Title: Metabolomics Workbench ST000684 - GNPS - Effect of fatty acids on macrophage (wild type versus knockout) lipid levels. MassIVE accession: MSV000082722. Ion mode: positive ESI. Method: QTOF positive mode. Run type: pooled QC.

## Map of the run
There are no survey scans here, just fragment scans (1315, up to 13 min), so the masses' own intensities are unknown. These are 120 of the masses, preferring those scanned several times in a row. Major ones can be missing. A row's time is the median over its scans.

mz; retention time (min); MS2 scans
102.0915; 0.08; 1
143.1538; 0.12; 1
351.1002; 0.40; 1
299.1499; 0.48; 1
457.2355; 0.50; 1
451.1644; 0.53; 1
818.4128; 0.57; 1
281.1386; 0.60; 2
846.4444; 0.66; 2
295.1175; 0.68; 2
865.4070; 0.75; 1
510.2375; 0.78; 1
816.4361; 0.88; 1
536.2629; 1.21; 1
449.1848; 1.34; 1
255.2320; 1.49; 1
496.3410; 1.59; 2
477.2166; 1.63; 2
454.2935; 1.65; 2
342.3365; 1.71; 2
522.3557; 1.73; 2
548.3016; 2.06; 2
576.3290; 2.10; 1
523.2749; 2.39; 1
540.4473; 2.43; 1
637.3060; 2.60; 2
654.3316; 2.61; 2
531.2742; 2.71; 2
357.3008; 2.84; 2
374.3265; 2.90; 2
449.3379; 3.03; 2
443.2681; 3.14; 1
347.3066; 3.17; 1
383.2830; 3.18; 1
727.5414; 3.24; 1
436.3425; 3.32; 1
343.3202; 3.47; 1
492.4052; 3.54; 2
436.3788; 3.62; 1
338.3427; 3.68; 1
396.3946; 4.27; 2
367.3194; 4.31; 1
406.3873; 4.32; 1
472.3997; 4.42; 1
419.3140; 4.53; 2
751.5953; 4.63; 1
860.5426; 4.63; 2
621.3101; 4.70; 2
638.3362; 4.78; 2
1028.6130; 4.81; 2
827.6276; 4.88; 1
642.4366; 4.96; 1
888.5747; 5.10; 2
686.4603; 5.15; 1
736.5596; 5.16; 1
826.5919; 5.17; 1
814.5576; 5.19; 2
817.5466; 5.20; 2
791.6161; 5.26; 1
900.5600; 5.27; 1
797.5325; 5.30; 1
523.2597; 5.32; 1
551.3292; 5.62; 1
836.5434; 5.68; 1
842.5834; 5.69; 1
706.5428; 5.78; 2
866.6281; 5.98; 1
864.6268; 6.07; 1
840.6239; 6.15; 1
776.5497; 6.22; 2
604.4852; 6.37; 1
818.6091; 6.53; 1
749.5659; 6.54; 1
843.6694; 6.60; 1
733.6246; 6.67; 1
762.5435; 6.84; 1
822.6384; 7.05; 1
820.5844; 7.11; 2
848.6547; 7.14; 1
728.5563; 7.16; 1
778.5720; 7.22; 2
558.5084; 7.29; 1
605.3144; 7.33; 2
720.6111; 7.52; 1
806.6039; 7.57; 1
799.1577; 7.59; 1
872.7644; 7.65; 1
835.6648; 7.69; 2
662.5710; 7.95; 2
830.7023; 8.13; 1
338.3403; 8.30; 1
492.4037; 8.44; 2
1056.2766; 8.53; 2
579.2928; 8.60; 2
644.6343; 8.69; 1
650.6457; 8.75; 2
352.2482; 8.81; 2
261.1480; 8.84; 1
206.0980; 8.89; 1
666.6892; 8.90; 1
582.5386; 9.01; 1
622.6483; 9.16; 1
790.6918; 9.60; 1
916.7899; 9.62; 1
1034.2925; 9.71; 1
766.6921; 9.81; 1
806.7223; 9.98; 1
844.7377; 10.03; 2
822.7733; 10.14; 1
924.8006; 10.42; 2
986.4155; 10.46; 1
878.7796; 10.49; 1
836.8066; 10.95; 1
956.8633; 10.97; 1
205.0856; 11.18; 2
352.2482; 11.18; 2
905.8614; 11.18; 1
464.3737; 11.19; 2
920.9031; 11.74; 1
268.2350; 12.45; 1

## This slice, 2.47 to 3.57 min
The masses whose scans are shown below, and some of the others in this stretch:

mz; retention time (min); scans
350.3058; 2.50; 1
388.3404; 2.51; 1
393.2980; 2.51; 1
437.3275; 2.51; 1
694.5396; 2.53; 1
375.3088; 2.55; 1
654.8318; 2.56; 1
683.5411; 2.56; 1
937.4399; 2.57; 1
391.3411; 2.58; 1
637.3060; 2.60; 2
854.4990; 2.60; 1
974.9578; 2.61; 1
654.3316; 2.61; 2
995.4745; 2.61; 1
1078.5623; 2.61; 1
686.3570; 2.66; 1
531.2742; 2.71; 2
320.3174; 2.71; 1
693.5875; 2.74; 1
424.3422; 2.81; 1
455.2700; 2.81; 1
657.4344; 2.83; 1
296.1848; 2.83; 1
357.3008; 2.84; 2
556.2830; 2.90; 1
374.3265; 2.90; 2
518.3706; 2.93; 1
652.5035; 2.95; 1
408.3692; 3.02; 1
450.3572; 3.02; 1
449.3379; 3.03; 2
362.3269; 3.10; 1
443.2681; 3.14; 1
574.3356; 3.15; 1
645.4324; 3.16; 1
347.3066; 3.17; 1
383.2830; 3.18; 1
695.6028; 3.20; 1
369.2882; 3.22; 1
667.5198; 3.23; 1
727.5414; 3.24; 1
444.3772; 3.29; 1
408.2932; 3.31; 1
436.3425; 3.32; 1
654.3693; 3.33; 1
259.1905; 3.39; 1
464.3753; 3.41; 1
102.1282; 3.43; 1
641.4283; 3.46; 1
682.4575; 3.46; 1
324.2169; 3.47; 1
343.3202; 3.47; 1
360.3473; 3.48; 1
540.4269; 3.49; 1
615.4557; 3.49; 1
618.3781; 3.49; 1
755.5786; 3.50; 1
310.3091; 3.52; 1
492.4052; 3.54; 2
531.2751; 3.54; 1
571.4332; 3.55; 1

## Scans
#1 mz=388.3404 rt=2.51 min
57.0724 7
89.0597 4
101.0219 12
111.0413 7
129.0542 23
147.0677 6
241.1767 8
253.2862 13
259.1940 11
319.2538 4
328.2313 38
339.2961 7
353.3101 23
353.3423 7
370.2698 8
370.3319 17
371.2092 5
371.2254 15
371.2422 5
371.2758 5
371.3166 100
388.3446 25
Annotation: Precursor loses H2O to 370.3319. Tentatively Di(2-ethylhexyl) adipate, CCCCC(CC)COC(=O)CCCCC(=O)OCC(CC)CCCC (C22H42O4, [M+NH4]+). This scan alone may not settle the call. (p = 0.54).
Structure candidates for C22H42O4 [M+NH4]+, most likely first:
  Di(2-ethylhexyl) adipate, CCCCC(CC)COC(=O)CCCCC(=O)OCC(CC)CCCC: 0.54
  Dioctyl adipate, CCCCCCCCOC(=O)CCCCC(=O)OCCCCCCCC: 0.04
  something else: 0.42

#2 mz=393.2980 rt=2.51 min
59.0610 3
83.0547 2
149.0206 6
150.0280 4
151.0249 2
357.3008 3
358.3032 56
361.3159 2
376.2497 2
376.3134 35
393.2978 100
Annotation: Appears at about the same time as scan 1, and together they fit one molecule, C22H42O4, as [M+NH4]+ there and [M+Na]+ here. So this ion is probably C22H42NaO4+.

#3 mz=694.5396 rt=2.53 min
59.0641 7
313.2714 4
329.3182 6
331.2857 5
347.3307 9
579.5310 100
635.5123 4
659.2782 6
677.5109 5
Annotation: Best ion formula, uncertain: C37H77NO8P+.

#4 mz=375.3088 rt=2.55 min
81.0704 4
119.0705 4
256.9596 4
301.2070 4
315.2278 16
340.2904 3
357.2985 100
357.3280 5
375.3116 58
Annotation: Precursor loses H2O to 357.2985. Candidate ion formulas, none certain: C21H43O5+ 0.90. Top candidate: [M+H]+ of C21H42O5. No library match.

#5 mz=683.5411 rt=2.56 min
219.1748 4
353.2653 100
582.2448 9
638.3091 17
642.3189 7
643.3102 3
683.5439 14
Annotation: Best ion formula, uncertain: C38H76NaO8+. (p = 0.81)

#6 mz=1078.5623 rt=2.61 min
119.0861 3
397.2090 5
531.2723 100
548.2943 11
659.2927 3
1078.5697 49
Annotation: Best ion formula, uncertain: C66H80NO12+. Another ion of the same compound would help confirm this. Much of the strong signal is not assigned to this ion.

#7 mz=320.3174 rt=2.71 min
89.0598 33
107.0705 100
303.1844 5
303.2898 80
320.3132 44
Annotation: Precursor loses NH3 to 303.2898. [M+NH4]+ of C18H38O3; a weak lead is 2-(2-tetradecoxyethoxy)ethanol, CCCCCCCCCCCCCCOCCOCCO or something close to it. (p = 0.61)

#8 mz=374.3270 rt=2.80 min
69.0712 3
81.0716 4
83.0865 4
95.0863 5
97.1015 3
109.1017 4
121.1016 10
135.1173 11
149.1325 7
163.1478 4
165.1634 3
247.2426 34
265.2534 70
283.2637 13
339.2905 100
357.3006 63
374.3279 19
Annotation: [M+NH4]+ of MG 18:1, C21H40O4. (p = 0.91)

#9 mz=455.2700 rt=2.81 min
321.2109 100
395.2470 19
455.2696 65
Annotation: Precursor loses C2H4O2 to 395.2470. Candidate ion formulas, none certain: C30H35N2O2+ 0.46. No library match.

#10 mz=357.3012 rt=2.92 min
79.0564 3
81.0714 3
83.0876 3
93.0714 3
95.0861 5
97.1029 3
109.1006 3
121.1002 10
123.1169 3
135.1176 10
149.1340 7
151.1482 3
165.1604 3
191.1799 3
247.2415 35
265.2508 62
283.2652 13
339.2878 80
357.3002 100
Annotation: Appears at about the same time as scan 8, and together they fit one molecule, C21H40O4, as [M+NH4]+ there and [M+H]+ here. C21H40O4, seen as [M+H]+: MG 18:1. The chain is known only by its carbons and double bonds. Compound class: monoacylglycerol.

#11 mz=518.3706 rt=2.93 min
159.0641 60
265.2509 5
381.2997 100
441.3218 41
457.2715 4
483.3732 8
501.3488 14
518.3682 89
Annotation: [M+NH4]+ of C27H48O8; a weak lead is 2,3-diacetyloxypropyl 12-acetyloxyoctadecanoate, CCCCCCC(CCCCCCCCCCC(=O)OCC(COC(C)=O)OC(C)=O)OC(C)=O or something close to it. (p = 0.52).
Structure candidates for C27H48O8 [M+NH4]+, most likely first:
  2,3-diacetyloxypropyl 12-acetyloxyoctadecanoate, CCCCCCC(CCCCCCCCCCC(=O)OCC(COC(C)=O)OC(C)=O)OC(C)=O: 0.39
  1,3-diacetyloxypropan-2-yl 12-acetyloxyoctadecanoate, CCCCCCC(CCCCCCCCCCC(=O)OC(COC(C)=O)COC(C)=O)OC(C)=O: 0.07
  2,3-diacetyloxypropyl 10-acetyloxyoctadecanoate, CCCCCCCCC(CCCCCCCCC(=O)OCC(COC(C)=O)OC(C)=O)OC(C)=O: 0.04
  something else: 0.50

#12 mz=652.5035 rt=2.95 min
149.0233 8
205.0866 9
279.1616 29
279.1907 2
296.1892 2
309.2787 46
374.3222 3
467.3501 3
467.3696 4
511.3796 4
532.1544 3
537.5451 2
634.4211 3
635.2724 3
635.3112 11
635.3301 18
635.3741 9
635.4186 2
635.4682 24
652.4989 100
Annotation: Best ion formula, uncertain: C34H70NO10+. This scan alone may not settle the call. (p = 0.84)

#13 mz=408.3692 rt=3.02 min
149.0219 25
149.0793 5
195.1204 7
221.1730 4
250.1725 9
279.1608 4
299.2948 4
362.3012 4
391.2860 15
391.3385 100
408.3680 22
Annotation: Best ion formula, uncertain: C22H50NO5+. (p = 0.66).
Structure candidates for C22H46O5 [M+NH4]+, most likely first:
  2-[2-[2-(2-tetradecoxyethoxy)ethoxy]ethoxy]ethanol, CCCCCCCCCCCCCCOCCOCCOCCOCCO: 0.21
  CC(C)CCCC(C)CCCC(C)CCCOCC(O)COCC(O)CO: 0.14
  3-(3-hexadecoxy-2-hydroxypropoxy)propane-1,2-diol, CCCCCCCCCCCCCCCCOCC(O)COCC(O)CO: 0.03
  something else: 0.62

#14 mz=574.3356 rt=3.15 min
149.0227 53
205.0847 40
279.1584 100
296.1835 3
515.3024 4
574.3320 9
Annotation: Best ion formula, uncertain: C32H48NO8+. Another ion of the same compound would help confirm this. (p = 0.65)

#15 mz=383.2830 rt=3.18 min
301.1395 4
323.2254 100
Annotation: Candidate ion formulas, none certain: C20H39N4OS+ 0.31. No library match.

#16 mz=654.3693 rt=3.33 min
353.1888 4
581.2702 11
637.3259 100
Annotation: No formula scored well. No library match.

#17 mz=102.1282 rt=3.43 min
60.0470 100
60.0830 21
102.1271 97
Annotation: Best ion formula, uncertain: C6H16N+. Much of the strong signal is not assigned to this ion.

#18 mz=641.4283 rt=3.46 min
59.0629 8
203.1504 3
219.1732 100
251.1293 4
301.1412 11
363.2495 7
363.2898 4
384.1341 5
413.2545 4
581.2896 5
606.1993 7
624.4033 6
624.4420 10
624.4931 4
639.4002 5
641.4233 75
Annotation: Candidate ion formulas, none certain: C36H57N4O6+ 0.11; C41H57N2O4+ 0.09. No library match.

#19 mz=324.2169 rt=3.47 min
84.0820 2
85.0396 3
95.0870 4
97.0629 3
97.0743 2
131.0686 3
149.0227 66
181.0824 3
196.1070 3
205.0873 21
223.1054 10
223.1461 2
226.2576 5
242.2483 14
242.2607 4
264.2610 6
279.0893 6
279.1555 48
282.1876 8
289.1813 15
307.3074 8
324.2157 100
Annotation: Precursor loses H2O + NH3 to 289.1813. Best ion formula, uncertain: C18H30NO4+. This scan alone may not settle the call.

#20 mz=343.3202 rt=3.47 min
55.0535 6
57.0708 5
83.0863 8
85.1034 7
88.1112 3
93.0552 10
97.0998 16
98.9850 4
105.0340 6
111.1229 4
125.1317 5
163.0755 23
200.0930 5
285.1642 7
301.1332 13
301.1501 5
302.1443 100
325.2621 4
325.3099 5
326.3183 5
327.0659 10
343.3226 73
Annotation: Ion formula C21H43O3+; adduct and structure open.

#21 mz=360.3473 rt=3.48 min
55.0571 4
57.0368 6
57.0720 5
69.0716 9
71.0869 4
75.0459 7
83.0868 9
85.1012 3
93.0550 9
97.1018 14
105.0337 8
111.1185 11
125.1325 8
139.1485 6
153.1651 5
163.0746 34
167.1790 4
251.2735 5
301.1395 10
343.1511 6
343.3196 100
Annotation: Precursor loses NH3 to 343.3196. Low-mass fragments fit 139.1485 C10H19+, 125.1325 C9H17+, 97.1018 C7H13+, 93.0550 C3H9O3+, 83.0868 C6H11+. Candidate ion formulas, none certain: C21H46NO3+ 0.81. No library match.

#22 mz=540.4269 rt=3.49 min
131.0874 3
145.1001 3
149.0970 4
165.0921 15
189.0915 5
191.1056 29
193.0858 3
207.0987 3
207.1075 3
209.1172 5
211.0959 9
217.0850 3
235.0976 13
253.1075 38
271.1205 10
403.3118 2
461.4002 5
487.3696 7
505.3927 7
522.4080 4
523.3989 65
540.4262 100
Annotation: Best ion formula, uncertain: C31H58NO6+. (p = 0.69)

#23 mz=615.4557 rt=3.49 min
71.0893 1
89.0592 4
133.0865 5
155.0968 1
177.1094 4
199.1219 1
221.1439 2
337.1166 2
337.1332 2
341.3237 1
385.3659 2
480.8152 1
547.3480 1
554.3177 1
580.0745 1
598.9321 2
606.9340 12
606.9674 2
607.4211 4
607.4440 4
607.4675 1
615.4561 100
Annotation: Low-mass fragments fit 89.0592 C4H9O2+. Often a marker: 89.0592 (polyethylene glycol unit); isomers are possible. No formula scored well. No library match.

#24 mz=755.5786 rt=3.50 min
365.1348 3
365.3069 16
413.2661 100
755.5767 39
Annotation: Candidate ion formulas, none certain: C40H84O10P+ 0.16. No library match.

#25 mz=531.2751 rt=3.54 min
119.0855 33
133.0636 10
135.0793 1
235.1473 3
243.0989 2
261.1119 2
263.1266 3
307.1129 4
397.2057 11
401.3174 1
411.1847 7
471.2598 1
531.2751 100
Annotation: Low-mass fragments fit 119.0855 C9H11+. Candidate ion formulas, none certain: C28H44NaO6S+ 0.13. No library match.

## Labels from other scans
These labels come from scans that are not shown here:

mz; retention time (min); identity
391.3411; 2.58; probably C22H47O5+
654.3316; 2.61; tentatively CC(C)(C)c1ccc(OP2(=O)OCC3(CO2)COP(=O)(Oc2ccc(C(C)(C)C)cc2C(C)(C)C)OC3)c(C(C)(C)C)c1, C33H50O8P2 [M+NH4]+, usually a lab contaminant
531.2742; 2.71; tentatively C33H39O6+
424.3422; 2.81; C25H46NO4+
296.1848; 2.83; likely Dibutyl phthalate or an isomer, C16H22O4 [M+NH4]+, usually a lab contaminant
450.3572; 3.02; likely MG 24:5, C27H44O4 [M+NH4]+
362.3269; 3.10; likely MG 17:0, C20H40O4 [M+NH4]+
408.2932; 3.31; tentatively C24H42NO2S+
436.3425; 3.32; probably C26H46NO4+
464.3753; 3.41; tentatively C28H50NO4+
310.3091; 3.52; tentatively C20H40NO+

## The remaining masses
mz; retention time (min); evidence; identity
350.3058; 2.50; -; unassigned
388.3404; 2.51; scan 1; tentatively Di(2-ethylhexyl) adipate, C22H42O4 [M+NH4]+, usually a lab contaminant
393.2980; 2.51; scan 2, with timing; probably [M+Na]+ of the molecule that gives 388.3404 (tentatively Di(2-ethylhexyl) adipate), usually a lab contaminant
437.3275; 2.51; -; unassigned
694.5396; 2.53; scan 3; tentatively C37H77NO8P+
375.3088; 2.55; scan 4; unassigned
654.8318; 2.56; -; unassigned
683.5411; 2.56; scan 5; tentatively C38H76NaO8+
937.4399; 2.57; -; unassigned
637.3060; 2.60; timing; probably [M+H]+ of the molecule that gives 654.3316 (C33H50O8P2), usually a lab contaminant
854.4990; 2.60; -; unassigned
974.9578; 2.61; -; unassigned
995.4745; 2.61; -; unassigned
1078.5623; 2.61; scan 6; tentatively C66H80NO12+ (the spectrum may be mixed)
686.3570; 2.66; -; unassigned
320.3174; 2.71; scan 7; tentatively 2-(2-tetradecoxyethoxy)ethanol or an isomer, C18H38O3 [M+NH4]+, usually a lab contaminant
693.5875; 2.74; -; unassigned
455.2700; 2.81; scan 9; unassigned
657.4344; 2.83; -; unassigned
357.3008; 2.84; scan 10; putatively MG 18:1, C21H40O4 [M+H]+
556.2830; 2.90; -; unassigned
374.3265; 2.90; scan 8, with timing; probably [M+NH4]+ of the molecule that gives 357.3008 (putatively MG 18:1)
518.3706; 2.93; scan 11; tentatively 2,3-diacetyloxypropyl 12-acetyloxyoctadecanoate or an isomer, C27H48O8 [M+NH4]+
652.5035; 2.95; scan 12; tentatively C34H70NO10+
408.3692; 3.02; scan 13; tentatively C22H50NO5+, in a PEG-type series, so probably a contaminant
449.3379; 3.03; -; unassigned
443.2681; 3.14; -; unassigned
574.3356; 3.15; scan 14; tentatively C32H48NO8+
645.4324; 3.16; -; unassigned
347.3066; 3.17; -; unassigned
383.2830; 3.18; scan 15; unassigned
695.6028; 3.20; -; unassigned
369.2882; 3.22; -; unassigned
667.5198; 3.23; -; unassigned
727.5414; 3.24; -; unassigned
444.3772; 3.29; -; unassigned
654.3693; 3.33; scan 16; unassigned
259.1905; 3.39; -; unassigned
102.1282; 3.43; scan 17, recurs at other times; tentatively C6H16N+ (the spectrum may be mixed) (perhaps background, or a peak's tail)
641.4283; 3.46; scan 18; unassigned
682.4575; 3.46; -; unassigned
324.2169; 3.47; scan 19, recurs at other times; tentatively C18H30NO4+ (perhaps background, or a peak's tail)
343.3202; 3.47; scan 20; probably C21H43O3+
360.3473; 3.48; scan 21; unassigned
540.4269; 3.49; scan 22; tentatively C31H58NO6+
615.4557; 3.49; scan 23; unassigned
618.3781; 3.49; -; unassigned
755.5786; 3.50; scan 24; unassigned
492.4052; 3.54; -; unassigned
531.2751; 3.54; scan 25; unassigned
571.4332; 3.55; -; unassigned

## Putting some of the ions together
- At 2.51 min, 2 masses probably come from one molecule, tentatively Di(2-ethylhexyl) adipate (C22H42O4), usually a lab contaminant: 388.3404 [M+NH4]+ and 393.2980 [M+Na]+.
- At 2.61 min, 2 masses probably come from one molecule, tentatively CC(C)(C)c1ccc(OP2(=O)OCC3(CO2)COP(=O)(Oc2ccc(C(C)(C)C)cc2C(C)(C)C)OC3)c(C(C)(C)C)c1 (C33H50O8P2), usually a lab contaminant: 654.3316 [M+NH4]+ and 637.3060 [M+H]+.
- At 2.84 min, 2 masses probably come from one molecule, putatively MG 18:1 (C21H40O4): 357.3008 [M+H]+ and 374.3265 [M+NH4]+.